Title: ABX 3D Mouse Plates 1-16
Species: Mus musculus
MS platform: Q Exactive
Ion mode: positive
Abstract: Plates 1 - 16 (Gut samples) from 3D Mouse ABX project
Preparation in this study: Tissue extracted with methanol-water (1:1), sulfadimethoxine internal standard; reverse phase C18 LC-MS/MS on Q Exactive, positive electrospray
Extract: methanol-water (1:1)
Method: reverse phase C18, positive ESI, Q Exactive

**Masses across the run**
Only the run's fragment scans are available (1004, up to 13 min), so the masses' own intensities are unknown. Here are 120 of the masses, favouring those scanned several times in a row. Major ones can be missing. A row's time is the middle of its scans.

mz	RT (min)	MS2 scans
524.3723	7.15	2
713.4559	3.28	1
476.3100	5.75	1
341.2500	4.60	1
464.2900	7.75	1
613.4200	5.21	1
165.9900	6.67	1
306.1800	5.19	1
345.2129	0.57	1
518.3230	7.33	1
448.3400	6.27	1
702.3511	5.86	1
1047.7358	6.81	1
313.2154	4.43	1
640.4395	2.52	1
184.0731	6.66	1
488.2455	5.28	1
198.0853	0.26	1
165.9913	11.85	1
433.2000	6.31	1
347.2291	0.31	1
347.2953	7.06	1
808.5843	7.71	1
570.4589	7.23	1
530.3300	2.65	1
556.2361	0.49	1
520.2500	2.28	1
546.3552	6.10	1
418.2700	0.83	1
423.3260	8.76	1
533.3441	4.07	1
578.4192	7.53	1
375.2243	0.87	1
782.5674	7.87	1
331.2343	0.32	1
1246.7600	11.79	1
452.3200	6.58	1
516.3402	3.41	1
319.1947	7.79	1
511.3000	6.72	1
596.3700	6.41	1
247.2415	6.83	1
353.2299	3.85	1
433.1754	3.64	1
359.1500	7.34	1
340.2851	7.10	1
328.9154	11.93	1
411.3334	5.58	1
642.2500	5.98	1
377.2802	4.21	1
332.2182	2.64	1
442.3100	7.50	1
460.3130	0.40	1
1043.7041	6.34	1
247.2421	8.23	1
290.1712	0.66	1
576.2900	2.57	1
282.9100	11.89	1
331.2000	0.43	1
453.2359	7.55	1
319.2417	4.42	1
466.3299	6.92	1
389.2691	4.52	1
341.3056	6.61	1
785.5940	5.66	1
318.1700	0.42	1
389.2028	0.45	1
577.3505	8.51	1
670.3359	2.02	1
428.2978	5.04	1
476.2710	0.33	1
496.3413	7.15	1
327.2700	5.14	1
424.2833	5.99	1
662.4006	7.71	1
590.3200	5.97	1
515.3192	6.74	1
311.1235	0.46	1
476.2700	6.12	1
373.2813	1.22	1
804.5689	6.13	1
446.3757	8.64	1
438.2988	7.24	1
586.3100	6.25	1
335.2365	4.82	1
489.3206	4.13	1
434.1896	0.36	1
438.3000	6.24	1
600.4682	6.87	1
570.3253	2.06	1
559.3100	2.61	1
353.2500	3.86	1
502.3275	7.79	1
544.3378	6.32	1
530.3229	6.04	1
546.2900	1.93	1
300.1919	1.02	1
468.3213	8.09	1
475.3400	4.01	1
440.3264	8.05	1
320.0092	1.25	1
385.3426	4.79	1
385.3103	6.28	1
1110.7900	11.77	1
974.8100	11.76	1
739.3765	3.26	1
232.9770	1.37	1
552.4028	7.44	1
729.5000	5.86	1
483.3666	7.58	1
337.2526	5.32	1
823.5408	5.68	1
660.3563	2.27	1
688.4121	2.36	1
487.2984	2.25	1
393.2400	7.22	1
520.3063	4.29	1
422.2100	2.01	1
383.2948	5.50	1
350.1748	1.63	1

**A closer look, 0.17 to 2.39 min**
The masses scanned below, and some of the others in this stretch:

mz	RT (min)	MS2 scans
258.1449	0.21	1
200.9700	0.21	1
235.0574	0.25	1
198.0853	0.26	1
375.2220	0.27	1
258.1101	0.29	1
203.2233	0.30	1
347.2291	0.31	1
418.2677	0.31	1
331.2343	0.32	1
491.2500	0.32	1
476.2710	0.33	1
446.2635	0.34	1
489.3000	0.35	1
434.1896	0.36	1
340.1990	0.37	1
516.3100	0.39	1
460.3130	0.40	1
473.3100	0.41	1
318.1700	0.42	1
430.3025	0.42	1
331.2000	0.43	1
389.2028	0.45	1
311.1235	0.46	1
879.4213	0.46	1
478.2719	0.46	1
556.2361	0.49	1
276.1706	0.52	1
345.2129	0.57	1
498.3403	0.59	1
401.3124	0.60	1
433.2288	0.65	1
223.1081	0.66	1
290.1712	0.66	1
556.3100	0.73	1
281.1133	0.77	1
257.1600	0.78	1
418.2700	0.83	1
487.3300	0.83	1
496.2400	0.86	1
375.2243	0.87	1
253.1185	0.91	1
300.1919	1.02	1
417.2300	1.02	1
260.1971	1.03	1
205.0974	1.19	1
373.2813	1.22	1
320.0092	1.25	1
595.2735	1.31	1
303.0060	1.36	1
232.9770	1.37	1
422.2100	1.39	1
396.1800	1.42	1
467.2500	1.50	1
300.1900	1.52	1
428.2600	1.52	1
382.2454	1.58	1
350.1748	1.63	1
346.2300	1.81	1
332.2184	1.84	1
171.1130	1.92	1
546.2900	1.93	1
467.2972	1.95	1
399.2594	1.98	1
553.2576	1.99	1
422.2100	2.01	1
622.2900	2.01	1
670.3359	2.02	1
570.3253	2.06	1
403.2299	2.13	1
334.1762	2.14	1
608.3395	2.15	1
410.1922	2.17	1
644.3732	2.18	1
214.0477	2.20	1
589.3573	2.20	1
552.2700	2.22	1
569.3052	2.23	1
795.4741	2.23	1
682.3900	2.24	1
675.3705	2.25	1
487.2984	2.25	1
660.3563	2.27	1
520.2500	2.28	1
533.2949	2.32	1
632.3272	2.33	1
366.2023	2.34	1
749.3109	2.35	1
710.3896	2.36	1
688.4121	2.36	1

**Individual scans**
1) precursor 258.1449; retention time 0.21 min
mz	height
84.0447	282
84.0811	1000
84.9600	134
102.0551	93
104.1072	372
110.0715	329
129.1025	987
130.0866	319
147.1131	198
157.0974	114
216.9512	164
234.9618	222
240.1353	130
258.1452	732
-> The ion is C11H20N3O4+. (p = 1.00).
Peak formulas, by exact mass: 84.0447 C4H6NO+; 84.0811 C5H10N+; 102.0551 C4H8NO2+; 104.1072 C5H14NO+; 110.0715 C5H8N3+; 129.1025 C6H13N2O+; 130.0866 C6H12NO2+; 147.1131 C6H15N2O2+; 157.0974 C7H13N2O2+; 240.1353 C11H18N3O3+ (loss of H2O); 258.1452 C11H20N3O4+ (precursor)

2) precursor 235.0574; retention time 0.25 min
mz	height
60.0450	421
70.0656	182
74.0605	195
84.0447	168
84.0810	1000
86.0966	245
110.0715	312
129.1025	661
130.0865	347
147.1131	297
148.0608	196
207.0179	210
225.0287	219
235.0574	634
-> The ion is C6H13KN4NaO2+. Another ion of the same compound would help confirm this. (p = 0.97).
Peak formulas, by exact mass: 60.0450 C2H6NO+; 70.0656 C4H8N+; 74.0605 C3H8NO+; 84.0447 C4H6NO+; 84.0810 C5H10N+; 86.0966 C5H12N+; 110.0715 C5H8N3+; 129.1025 C6H13N2O+; 235.0574 C6H13KN4NaO2+ (precursor)

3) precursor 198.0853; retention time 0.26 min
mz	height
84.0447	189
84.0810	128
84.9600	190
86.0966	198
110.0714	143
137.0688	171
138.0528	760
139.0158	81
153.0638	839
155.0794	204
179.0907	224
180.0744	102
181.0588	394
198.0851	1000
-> Tentative: Citrulline (C6H13N3O3, [M+Na]+), NC(=O)NCCCC(N)C(=O)O, or a close isomer.
Peak formulas, by exact mass: 137.0688 C5H10N2NaO+ (loss of CH3NO2); 138.0528 C5H9NNaO2+ (loss of CH4N2O); 153.0638 C5H10N2NaO2+ (loss of CH3NO); 155.0794 C5H12N2NaO2+ (loss of HNCO); 180.0744 C6H11N3NaO2+ (loss of H2O); 181.0588 C6H10N2NaO3+ (loss of NH3); 198.0851 C6H13N3NaO3+ (precursor)

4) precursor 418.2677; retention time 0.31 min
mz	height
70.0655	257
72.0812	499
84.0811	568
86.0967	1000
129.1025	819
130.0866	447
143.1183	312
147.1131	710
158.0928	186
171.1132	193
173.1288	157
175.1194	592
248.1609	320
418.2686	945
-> Tentative composition C18H36N5O6+. (p = 0.59).
Peak formulas, by exact mass: 70.0655 C4H8N+; 72.0812 C4H10N+; 84.0811 C5H10N+; 86.0967 C5H12N+; 129.1025 C6H13N2O+; 130.0866 C6H12NO2+; 143.1183 C7H15N2O+; 147.1131 C6H15N2O2+; 158.0928 C6H12N3O2+; 171.1132 C8H15N2O2+; 173.1288 C8H17N2O2+; 175.1194 C6H15N4O2+; 248.1609 C10H22N3O4+; 418.2686 C18H36N5O6+ (precursor)

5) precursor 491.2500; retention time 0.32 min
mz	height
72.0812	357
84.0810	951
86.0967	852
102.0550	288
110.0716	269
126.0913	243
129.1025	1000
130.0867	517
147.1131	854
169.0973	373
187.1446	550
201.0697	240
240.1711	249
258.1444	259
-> Ranked ion formulas (unconfirmed): C24H35N4O7+, score 0.12. Low-mass fragments fit 147.1131 C6H15N2O2+, 130.0867 C6H12NO2+, 129.1025 C6H13N2O+, 110.0716 C5H8N3+, 102.0550 C4H8NO2+, 86.0967 C5H12N+, 84.0810 C5H10N+, 72.0812 C4H10N+. Often a marker: 110.0716 (histidine immonium), 86.0967 (leucine or isoleucine immonium), 84.0810 (lysine or pipecolate immonium); isomers are possible.

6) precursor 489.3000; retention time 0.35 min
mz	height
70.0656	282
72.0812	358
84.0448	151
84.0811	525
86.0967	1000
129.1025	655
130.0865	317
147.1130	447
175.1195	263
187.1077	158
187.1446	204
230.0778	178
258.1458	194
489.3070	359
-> Low-mass fragments fit 147.1130 C6H15N2O2+, 130.0865 C6H12NO2+, 129.1025 C6H13N2O+, 86.0967 C5H12N+, 84.0811 C5H10N+, 84.0448 C4H6NO+, 72.0812 C4H10N+, 70.0656 C4H8N+. Often a marker: 86.0967 (leucine or isoleucine immonium), 84.0811 (lysine or pipecolate immonium), 84.0448 (glutamate or glutamine fragment); isomers are possible.

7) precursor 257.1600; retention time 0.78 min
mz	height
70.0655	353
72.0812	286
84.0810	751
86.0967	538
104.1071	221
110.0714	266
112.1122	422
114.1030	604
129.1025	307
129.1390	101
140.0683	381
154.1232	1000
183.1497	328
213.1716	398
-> C11H21N4O3+; most likely C11H20N4O3 as [M+H]+. No structure assigned. (p = 0.76).
Peak formulas, by exact mass: 70.0655 C4H8N+; 72.0812 C4H10N+; 84.0810 C5H10N+; 86.0967 C5H12N+; 104.1071 C5H14NO+; 110.0714 C5H8N3+; 112.1122 C7H14N+; 114.1030 C5H12N3+; 129.1025 C6H13N2O+; 129.1390 C7H17N2+; 154.1232 C9H16NO+; 183.1497 C10H19N2O+ (loss of CH2N2O2); 213.1716 C10H21N4O+ (loss of CO2)

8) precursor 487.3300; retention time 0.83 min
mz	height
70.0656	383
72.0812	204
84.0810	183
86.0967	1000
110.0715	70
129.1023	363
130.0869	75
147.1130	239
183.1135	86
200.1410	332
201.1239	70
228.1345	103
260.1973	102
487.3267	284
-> Low-mass fragments fit 147.1130 C6H15N2O2+, 130.0869 C6H12NO2+, 110.0715 C5H8N3+, 86.0967 C5H12N+, 84.0810 C5H10N+, 72.0812 C4H10N+, 70.0656 C4H8N+. Often a marker: 86.0967 (leucine or isoleucine immonium), 84.0810 (lysine or pipecolate immonium), 70.0656 (proline immonium); isomers are possible.

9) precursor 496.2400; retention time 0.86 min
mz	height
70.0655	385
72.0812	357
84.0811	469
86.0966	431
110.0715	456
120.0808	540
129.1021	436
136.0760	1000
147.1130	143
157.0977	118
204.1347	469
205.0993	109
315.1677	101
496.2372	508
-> Tentative composition C20H35N5NaO8+. Another ion of the same compound would help confirm this. (p = 0.55).
Peak formulas, by exact mass: 70.0655 C4H8N+; 72.0812 C4H10N+; 84.0811 C5H10N+; 86.0966 C5H12N+; 110.0715 C5H8N3+; 120.0808 C8H10N+; 129.1021 C6H13N2O+; 136.0760 C8H10NO+; 147.1130 C6H15N2O2+; 157.0977 C7H13N2O2+; 204.1347 C8H18N3O3+; 496.2372 C20H35N5NaO8+ (precursor)

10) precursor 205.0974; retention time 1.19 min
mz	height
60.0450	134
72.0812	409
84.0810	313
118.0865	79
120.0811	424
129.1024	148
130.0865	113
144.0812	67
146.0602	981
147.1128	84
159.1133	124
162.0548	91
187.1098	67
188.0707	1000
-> Likely Tryptophan, NC(Cc1c[nH]c2ccccc12)C(=O)O (C11H12N2O2, [M+H]+). (p = 0.90).
Peak formulas, by exact mass: 60.0450 C2H6NO+; 84.0810 C5H10N+; 120.0811 C8H10N+ (loss of C3H3NO2); 144.0812 C10H10N+ (loss of CH3NO2); 146.0602 C9H8NO+ (loss of C2H5NO); 162.0548 C9H8NO2+ (loss of C2H5N); 188.0707 C11H10NO2+ (loss of NH3)
Ranked candidates for C11H12N2O2 [M+H]+: Tryptophan, NC(Cc1c[nH]c2ccccc12)C(=O)O, p=0.90; other, p=0.10

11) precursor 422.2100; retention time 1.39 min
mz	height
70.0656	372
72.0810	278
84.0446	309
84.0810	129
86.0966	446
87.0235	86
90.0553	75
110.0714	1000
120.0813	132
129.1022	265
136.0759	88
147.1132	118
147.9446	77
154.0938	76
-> Low-mass fragments fit 147.1132 C6H15N2O2+, 136.0759 C8H10NO+, 120.0813 C8H10N+, 110.0714 C5H8N3+, 90.0553 C3H8NO2+, 86.0966 C5H12N+, 84.0810 C5H10N+, 84.0446 C4H6NO+, 72.0810 C4H10N+, 70.0656 C4H8N+. Often a marker: 110.0714 (histidine immonium), 86.0966 (leucine or isoleucine immonium), 84.0446 (glutamate or glutamine fragment); isomers are possible.

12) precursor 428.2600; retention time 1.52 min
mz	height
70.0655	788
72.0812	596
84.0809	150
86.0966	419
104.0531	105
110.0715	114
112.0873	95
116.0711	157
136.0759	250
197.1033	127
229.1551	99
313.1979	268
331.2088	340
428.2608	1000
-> C18H34N7O5+; most likely C18H33N7O5 as [M+H]+. No structure assigned. (p = 0.80).
Peak formulas, by exact mass: 70.0655 C4H8N+; 72.0812 C4H10N+; 84.0809 C5H10N+; 86.0966 C5H12N+; 110.0715 C5H8N3+; 112.0873 C5H10N3+; 116.0711 C5H10NO2+; 136.0759 C8H10NO+; 197.1033 C8H13N4O2+; 229.1551 C11H21N2O3+; 313.1979 C13H25N6O3+; 331.2088 C13H27N6O4+ (loss of C5H7NO); 428.2608 C18H34N7O5+ (precursor)
Ranked candidates for C18H33N7O5 [M+H]+: CC(C)C(N)C(=O)NCC(=O)NC(CCCNC(=N)N)C(=O)N1CCCC1C(=O)O (in silico), p=0.10; other, p=0.90

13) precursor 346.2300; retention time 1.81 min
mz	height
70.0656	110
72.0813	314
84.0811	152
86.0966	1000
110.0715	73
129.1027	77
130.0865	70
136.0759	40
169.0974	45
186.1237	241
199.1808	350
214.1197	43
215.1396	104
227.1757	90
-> Low-mass fragments fit 130.0865 C6H12NO2+, 129.1027 C6H13N2O+, 110.0715 C5H8N3+, 86.0966 C5H12N+, 84.0811 C5H10N+, 72.0813 C4H10N+, 70.0656 C4H8N+. Often a marker: 86.0966 (leucine or isoleucine immonium), 84.0811 (lysine or pipecolate immonium); isomers are possible.

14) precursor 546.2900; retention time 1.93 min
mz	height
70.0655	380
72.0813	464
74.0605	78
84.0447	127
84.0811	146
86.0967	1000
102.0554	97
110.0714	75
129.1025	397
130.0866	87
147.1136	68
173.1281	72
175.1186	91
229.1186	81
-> Tentative composition C25H41N5NaO7+. Another ion of the same compound would help confirm this. (p = 0.76).
Peak formulas, by exact mass: 70.0655 C4H8N+; 72.0813 C4H10N+; 74.0605 C3H8NO+; 84.0447 C4H6NO+; 84.0811 C5H10N+; 86.0967 C5H12N+; 102.0554 C4H8NO2+; 110.0714 C5H8N3+; 129.1025 C6H13N2O+; 130.0866 C6H12NO2+; 147.1136 C6H15N2O2+; 173.1281 C8H17N2O2+; 175.1186 C6H15N4O2+; 229.1186 C10H17N2O4+

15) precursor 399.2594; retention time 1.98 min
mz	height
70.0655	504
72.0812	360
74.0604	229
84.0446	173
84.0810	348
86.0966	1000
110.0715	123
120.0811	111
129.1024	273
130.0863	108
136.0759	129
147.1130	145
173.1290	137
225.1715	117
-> C19H35N4O5+; most likely C19H34N4O5 as [M+H]+. No structure assigned. A better scan would help confirm this. (p = 0.83).
Peak formulas, by exact mass: 70.0655 C4H8N+; 72.0812 C4H10N+; 74.0604 C3H8NO+; 84.0446 C4H6NO+; 84.0810 C5H10N+; 86.0966 C5H12N+; 110.0715 C5H8N3+; 120.0811 C8H10N+; 129.1024 C6H13N2O+; 130.0863 C6H12NO2+; 136.0759 C8H10NO+; 147.1130 C6H15N2O2+; 173.1290 C8H17N2O2+; 225.1715 C11H21N4O+

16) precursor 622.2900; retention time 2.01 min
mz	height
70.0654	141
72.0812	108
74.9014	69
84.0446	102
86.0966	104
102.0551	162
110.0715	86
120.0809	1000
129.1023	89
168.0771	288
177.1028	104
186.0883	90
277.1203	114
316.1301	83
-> Low-mass fragments fit 168.0771 C7H10N3O2+, 129.1023 C6H13N2O+, 120.0809 C8H10N+, 110.0715 C5H8N3+, 102.0551 C4H8NO2+, 86.0966 C5H12N+, 84.0446 C4H6NO+, 72.0812 C4H10N+, 70.0654 C4H8N+. Often a marker: 120.0809 (phenylalanine immonium); isomers are possible.

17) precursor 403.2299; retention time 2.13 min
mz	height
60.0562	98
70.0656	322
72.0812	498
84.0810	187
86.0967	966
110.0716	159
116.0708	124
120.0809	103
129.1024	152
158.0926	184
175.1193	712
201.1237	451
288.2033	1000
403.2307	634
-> C16H31N6O6+; most likely C16H30N6O6 as [M+H]+. No structure assigned. (p = 0.99).
Peak formulas, by exact mass: 70.0656 C4H8N+; 72.0812 C4H10N+; 84.0810 C5H10N+; 86.0967 C5H12N+; 110.0716 C5H8N3+; 116.0708 C5H10NO2+; 120.0809 C8H10N+; 129.1024 C6H13N2O+; 158.0926 C6H12N3O2+; 175.1193 C6H15N4O2+; 201.1237 C9H17N2O3+; 288.2033 C12H26N5O3+; 403.2307 C16H31N6O6+ (precursor)

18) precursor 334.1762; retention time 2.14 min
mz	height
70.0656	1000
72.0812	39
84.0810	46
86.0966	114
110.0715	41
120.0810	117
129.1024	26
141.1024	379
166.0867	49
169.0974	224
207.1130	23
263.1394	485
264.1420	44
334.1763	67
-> Likely Ala-Pro-Phe, CC(N)C(=O)N1CCCC1C(=O)NC(Cc1ccccc1)C(=O)O or a close isomer (C17H23N3O4, [M+H]+). (p = 0.73). Likely class: Polypeptides.
Peak formulas, by exact mass: 70.0656 C4H8N+; 84.0810 C5H10N+; 86.0966 C5H12N+; 110.0715 C5H8N3+; 120.0810 C8H10N+; 141.1024 C7H13N2O+; 166.0867 C9H12NO2+; 169.0974 C8H13N2O2+; 263.1394 C14H19N2O3+ (loss of C3H5NO); 334.1763 C17H24N3O4+ (precursor)

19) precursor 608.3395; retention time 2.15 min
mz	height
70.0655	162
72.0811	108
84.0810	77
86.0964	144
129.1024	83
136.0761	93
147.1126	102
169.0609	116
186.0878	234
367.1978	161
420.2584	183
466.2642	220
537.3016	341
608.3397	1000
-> Tentative composition C26H47N7NaO8+. (p = 0.71).
Peak formulas, by exact mass: 70.0655 C4H8N+; 72.0811 C4H10N+; 84.0810 C5H10N+; 86.0964 C5H12N+; 129.1024 C6H13N2O+; 136.0761 C8H10NO+; 147.1126 C6H15N2O2+; 169.0609 C7H9N2O3+; 186.0878 C7H12N3O3+; 367.1978 C17H27N4O5+; 537.3016 C23H42N6NaO7+ (loss of C3H5NO); 608.3397 C26H47N7NaO8+ (precursor)

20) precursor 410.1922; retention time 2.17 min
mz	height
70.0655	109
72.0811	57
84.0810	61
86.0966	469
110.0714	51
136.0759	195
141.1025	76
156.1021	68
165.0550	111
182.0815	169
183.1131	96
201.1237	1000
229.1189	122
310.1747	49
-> [M+H]+ of C19H27N3O7; a weak lead is Asp-Ile-Tyr, CCC(C)C(NC(=O)C(N)CC(=O)O)C(=O)NC(Cc1ccc(O)cc1)C(=O)O or something close to it. (p = 0.52).
Peak formulas, by exact mass: 70.0655 C4H8N+; 72.0811 C4H10N+; 84.0810 C5H10N+; 86.0966 C5H12N+; 110.0714 C5H8N3+; 136.0759 C8H10NO+; 141.1025 C7H13N2O+; 156.1021 C8H14NO2+; 165.0550 C9H9O3+; 182.0815 C9H12NO3+; 183.1131 C9H15N2O2+; 201.1237 C9H17N2O3+; 229.1189 C10H17N2O4+
Ranked candidates for C19H27N3O7 [M+H]+: Asp-Ile-Tyr, CCC(C)C(NC(=O)C(N)CC(=O)O)C(=O)NC(Cc1ccc(O)cc1)C(=O)O, p=0.32; Asp-Leu-Tyr, CC(C)CC(NC(=O)C(N)CC(=O)O)C(=O)NC(Cc1ccc(O)cc1)C(=O)O, p=0.08; other, p=0.60

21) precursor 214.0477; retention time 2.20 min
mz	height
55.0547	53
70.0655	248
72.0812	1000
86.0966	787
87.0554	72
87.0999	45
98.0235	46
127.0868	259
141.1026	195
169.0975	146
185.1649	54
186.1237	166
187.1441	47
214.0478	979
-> The ion is C10H9NNaO3+. Another ion of the same compound would help confirm this. Much of the strong signal is not assigned to this ion.

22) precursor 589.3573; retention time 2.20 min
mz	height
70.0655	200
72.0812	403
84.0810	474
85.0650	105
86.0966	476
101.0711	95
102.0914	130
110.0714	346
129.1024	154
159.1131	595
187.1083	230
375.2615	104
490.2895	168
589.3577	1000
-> Low-mass fragments fit 159.1131 C7H15N2O2+, 129.1024 C6H13N2O+, 110.0714 C5H8N3+, 102.0914 C5H12NO+, 101.0711 C4H9N2O+, 86.0966 C5H12N+, 85.0650 C5H9O+, 84.0810 C5H10N+, 72.0812 C4H10N+, 70.0655 C4H8N+. Often a marker: 110.0714 (histidine immonium), 86.0966 (leucine or isoleucine immonium), 84.0810 (lysine or pipecolate immonium); isomers are possible.

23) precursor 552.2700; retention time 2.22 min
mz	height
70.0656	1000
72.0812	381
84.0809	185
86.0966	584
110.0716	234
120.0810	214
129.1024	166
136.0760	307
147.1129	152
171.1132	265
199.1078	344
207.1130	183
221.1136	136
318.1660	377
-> C25H38N5O9+; most likely C25H37N5O9 as [M+H]+. No structure assigned. A better scan would help confirm this. (p = 0.73).
Peak formulas, by exact mass: 70.0656 C4H8N+; 72.0812 C4H10N+; 84.0809 C5H10N+; 86.0966 C5H12N+; 110.0716 C5H8N3+; 120.0810 C8H10N+; 129.1024 C6H13N2O+; 136.0760 C8H10NO+; 147.1129 C6H15N2O2+; 171.1132 C8H15N2O2+; 199.1078 C9H15N2O3+; 207.1130 C11H15N2O2+; 221.1136 C8H17N2O5+; 318.1660 C13H24N3O6+
Ranked candidates for C25H37N5O9 [M+H]+: CC(O)C(NC(=O)C(NC(=O)C1CCCN1C(=O)C(Cc1ccccc1)NC(=O)C(N)CO)C(C)O)C(=O)O (in silico), p=0.13; other, p=0.87

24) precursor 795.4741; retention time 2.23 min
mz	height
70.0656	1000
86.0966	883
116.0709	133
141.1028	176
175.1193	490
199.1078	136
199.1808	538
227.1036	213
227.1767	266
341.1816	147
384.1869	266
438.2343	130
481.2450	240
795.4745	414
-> Tentative composition C36H63N10O10+. Another ion of the same compound would help confirm this. (p = 0.61).
Peak formulas, by exact mass: 70.0656 C4H8N+; 86.0966 C5H12N+; 116.0709 C5H10NO2+; 141.1028 C7H13N2O+; 175.1193 C6H15N4O2+; 199.1078 C9H15N2O3+; 199.1808 C11H23N2O+; 227.1767 C12H23N2O2+; 481.2450 C25H37O9+; 795.4745 C36H63N10O10+ (precursor)

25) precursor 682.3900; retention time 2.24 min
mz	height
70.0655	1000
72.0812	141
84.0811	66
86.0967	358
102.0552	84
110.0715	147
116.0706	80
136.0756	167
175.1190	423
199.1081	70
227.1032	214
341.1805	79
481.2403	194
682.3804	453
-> Low-mass fragments fit 116.0706 C5H10NO2+, 110.0715 C5H8N3+, 102.0552 C4H8NO2+, 86.0967 C5H12N+, 84.0811 C5H10N+, 72.0812 C4H10N+, 70.0655 C4H8N+. Often a marker: 86.0967 (leucine or isoleucine immonium), 70.0655 (proline immonium); isomers are possible.

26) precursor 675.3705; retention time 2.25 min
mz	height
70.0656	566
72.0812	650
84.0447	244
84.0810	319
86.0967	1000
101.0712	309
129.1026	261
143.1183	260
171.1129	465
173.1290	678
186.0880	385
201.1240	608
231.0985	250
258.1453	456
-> C28H51N8O11+; most likely C28H50N8O11 as [M+H]+. No structure assigned. (p = 0.88). Likely class: Carboxylic acids and derivatives.
Peak formulas, by exact mass: 70.0656 C4H8N+; 72.0812 C4H10N+; 84.0447 C4H6NO+; 84.0810 C5H10N+; 86.0967 C5H12N+; 101.0712 C4H9N2O+; 129.1026 C6H13N2O+; 143.1183 C7H15N2O+; 171.1129 C8H15N2O2+; 173.1290 C8H17N2O2+; 186.0880 C7H12N3O3+; 201.1240 C9H17N2O3+; 258.1453 C11H20N3O4+

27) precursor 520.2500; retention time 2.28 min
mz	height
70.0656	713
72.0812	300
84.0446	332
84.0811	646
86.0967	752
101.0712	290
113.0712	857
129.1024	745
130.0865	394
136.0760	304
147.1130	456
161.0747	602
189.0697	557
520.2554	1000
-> Low-mass fragments fit 147.1130 C6H15N2O2+, 136.0760 C8H10NO+, 130.0865 C6H12NO2+, 129.1024 C6H13N2O+, 113.0712 C5H9N2O+, 101.0712 C4H9N2O+, 86.0967 C5H12N+, 84.0811 C5H10N+, 84.0446 C4H6NO+, 72.0812 C4H10N+, 70.0656 C4H8N+. Often a marker: 136.0760 (tyrosine immonium), 86.0967 (leucine or isoleucine immonium), 84.0811 (lysine or pipecolate immonium); isomers are possible.

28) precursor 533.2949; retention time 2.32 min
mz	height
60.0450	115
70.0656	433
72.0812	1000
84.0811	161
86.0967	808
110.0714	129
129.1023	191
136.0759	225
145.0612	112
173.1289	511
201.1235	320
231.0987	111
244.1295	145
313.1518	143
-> Tentative composition C22H41N6O9+. (p = 0.56).
Peak formulas, by exact mass: 60.0450 C2H6NO+; 70.0656 C4H8N+; 72.0812 C4H10N+; 84.0811 C5H10N+; 86.0967 C5H12N+; 110.0714 C5H8N3+; 129.1023 C6H13N2O+; 136.0759 C8H10NO+; 145.0612 C5H9N2O3+; 173.1289 C8H17N2O2+; 201.1235 C9H17N2O3+; 244.1295 C10H18N3O4+; 313.1518 C13H21N4O5+

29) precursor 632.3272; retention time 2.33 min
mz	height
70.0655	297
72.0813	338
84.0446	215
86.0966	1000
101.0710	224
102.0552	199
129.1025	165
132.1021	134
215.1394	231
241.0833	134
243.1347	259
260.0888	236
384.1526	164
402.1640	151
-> C26H46N7O11+; most likely C26H45N7O11 as [M+H]+. No structure assigned. (p = 0.73).
Peak formulas, by exact mass: 70.0655 C4H8N+; 72.0813 C4H10N+; 84.0446 C4H6NO+; 86.0966 C5H12N+; 101.0710 C4H9N2O+; 102.0552 C4H8NO2+; 129.1025 C6H13N2O+; 132.1021 C6H14NO2+; 215.1394 C10H19N2O3+

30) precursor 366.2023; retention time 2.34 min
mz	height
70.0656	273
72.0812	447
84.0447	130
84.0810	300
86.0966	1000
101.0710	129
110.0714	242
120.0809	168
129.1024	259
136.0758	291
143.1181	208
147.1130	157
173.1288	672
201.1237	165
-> [M+H]+ of C18H27N3O5; a weak lead is Ser-Ile-Phe, CCC(C)C(NC(=O)C(N)CO)C(=O)NC(Cc1ccccc1)C(=O)O or something close to it. (p = 0.51).
Peak formulas, by exact mass: 70.0656 C4H8N+; 72.0812 C4H10N+; 84.0447 C4H6NO+; 84.0810 C5H10N+; 86.0966 C5H12N+; 101.0710 C4H9N2O+; 110.0714 C5H8N3+; 120.0809 C8H10N+; 129.1024 C6H13N2O+; 136.0758 C8H10NO+; 143.1181 C7H15N2O+; 147.1130 C6H15N2O2+; 173.1288 C8H17N2O2+; 201.1237 C9H17N2O3+

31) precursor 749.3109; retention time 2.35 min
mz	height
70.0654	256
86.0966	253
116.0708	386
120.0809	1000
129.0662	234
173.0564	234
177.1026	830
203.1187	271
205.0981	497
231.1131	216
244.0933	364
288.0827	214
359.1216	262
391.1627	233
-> Tentative composition C32H45N8O13+. (p = 0.58).
Peak formulas, by exact mass: 70.0654 C4H8N+; 86.0966 C5H12N+; 116.0708 C5H10NO2+; 120.0809 C8H10N+; 129.0662 C5H9N2O2+; 173.0564 C6H9N2O4+; 177.1026 C10H13N2O+; 203.1187 C12H15N2O+; 205.0981 C11H13N2O2+; 231.1131 C13H15N2O2+; 244.0933 C9H14N3O5+

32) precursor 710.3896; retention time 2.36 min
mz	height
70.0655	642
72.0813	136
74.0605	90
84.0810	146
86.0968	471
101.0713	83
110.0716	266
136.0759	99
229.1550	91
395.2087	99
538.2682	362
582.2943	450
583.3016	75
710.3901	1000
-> Low-mass fragments fit 136.0759 C8H10NO+, 110.0716 C5H8N3+, 101.0713 C4H9N2O+, 86.0968 C5H12N+, 84.0810 C5H10N+, 74.0605 C3H8NO+, 72.0813 C4H10N+, 70.0655 C4H8N+. Often a marker: 136.0759 (tyrosine immonium), 110.0716 (histidine immonium), 86.0968 (leucine or isoleucine immonium); isomers are possible.

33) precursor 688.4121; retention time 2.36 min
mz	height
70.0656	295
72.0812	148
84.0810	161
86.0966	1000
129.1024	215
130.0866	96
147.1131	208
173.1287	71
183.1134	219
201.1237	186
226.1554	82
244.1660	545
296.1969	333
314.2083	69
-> Low-mass fragments fit 147.1131 C6H15N2O2+, 130.0866 C6H12NO2+, 129.1024 C6H13N2O+, 86.0966 C5H12N+, 84.0810 C5H10N+, 72.0812 C4H10N+, 70.0656 C4H8N+. Often a marker: 86.0966 (leucine or isoleucine immonium), 84.0810 (lysine or pipecolate immonium), 70.0656 (proline immonium); isomers are possible.

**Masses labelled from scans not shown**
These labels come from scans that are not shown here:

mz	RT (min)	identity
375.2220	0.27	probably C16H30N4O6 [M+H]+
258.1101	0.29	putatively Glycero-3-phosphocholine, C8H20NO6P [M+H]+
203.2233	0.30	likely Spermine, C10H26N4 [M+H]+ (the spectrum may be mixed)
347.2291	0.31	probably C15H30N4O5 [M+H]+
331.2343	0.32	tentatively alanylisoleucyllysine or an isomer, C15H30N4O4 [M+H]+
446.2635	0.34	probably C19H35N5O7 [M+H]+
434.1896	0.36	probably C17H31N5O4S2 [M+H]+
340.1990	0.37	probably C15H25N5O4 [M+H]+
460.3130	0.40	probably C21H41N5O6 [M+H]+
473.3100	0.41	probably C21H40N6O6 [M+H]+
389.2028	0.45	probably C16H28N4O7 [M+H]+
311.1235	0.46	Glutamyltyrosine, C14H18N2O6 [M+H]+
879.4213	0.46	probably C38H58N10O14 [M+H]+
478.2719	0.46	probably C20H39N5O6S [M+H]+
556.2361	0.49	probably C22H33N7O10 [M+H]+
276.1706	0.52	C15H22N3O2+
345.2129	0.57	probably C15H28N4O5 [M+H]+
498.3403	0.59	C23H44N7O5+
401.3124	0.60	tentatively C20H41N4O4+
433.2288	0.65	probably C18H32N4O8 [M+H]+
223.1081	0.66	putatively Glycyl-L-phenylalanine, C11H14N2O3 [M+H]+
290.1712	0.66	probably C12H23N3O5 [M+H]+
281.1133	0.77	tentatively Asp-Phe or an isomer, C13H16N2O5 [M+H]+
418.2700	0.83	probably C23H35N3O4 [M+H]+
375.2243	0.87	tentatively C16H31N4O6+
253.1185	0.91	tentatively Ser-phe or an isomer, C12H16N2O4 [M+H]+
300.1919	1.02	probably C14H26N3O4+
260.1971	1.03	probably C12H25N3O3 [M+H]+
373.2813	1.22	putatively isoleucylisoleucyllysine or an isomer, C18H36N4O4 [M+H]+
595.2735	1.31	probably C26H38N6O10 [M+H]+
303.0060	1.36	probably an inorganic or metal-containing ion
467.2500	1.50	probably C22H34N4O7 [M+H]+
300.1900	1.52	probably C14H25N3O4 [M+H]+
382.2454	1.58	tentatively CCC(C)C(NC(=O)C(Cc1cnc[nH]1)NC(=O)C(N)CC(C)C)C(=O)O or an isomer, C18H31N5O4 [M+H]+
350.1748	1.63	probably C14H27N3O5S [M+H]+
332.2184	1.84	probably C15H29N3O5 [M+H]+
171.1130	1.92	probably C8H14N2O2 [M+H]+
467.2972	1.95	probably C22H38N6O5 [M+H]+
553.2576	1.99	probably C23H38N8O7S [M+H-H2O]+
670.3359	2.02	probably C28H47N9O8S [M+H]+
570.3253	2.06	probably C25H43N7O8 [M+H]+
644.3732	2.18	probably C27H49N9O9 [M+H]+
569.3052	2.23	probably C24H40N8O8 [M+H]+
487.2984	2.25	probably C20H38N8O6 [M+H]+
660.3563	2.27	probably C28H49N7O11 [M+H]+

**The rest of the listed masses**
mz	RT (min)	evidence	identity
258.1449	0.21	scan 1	C11H20N3O4+
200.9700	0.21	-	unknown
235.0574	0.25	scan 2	probably C6H13KN4NaO2+
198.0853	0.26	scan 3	tentatively Citrulline or an isomer, C6H13N3O3 [M+Na]+
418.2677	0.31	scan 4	tentatively C18H36N5O6+
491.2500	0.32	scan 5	unknown
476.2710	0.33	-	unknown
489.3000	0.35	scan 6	unknown
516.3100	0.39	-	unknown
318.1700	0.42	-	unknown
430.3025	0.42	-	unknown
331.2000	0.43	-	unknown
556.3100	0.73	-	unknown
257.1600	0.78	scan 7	probably C11H20N4O3 [M+H]+
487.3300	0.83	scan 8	unknown
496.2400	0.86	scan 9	tentatively C20H35N5NaO8+
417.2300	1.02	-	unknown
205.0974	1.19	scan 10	likely Tryptophan, C11H12N2O2 [M+H]+
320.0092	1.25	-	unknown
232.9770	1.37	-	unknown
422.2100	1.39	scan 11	unknown
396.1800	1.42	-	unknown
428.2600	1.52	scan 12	probably C18H33N7O5 [M+H]+
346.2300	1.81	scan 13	unknown
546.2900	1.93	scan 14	tentatively C25H41N5NaO7+
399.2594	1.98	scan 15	probably C19H34N4O5 [M+H]+
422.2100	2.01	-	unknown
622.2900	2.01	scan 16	unknown
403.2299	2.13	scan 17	probably C16H30N6O6 [M+H]+
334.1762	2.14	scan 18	likely Ala-Pro-Phe or an isomer, C17H23N3O4 [M+H]+
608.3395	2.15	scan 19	tentatively C26H47N7NaO8+
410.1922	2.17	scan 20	tentatively Asp-Ile-Tyr or an isomer, C19H27N3O7 [M+H]+
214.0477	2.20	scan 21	probably C10H9NNaO3+ (the spectrum may be mixed)
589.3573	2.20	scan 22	unknown
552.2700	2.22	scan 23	probably C25H37N5O9 [M+H]+
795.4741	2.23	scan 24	tentatively C36H63N10O10+
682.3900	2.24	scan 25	unknown
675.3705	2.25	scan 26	probably C28H50N8O11 [M+H]+
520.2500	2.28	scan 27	unknown
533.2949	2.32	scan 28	tentatively C22H41N6O9+
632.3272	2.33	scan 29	probably C26H45N7O11 [M+H]+
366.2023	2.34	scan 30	tentatively Ser-Ile-Phe or an isomer, C18H27N3O5 [M+H]+
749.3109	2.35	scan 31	tentatively C32H45N8O13+
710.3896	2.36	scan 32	unknown
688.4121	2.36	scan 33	unknown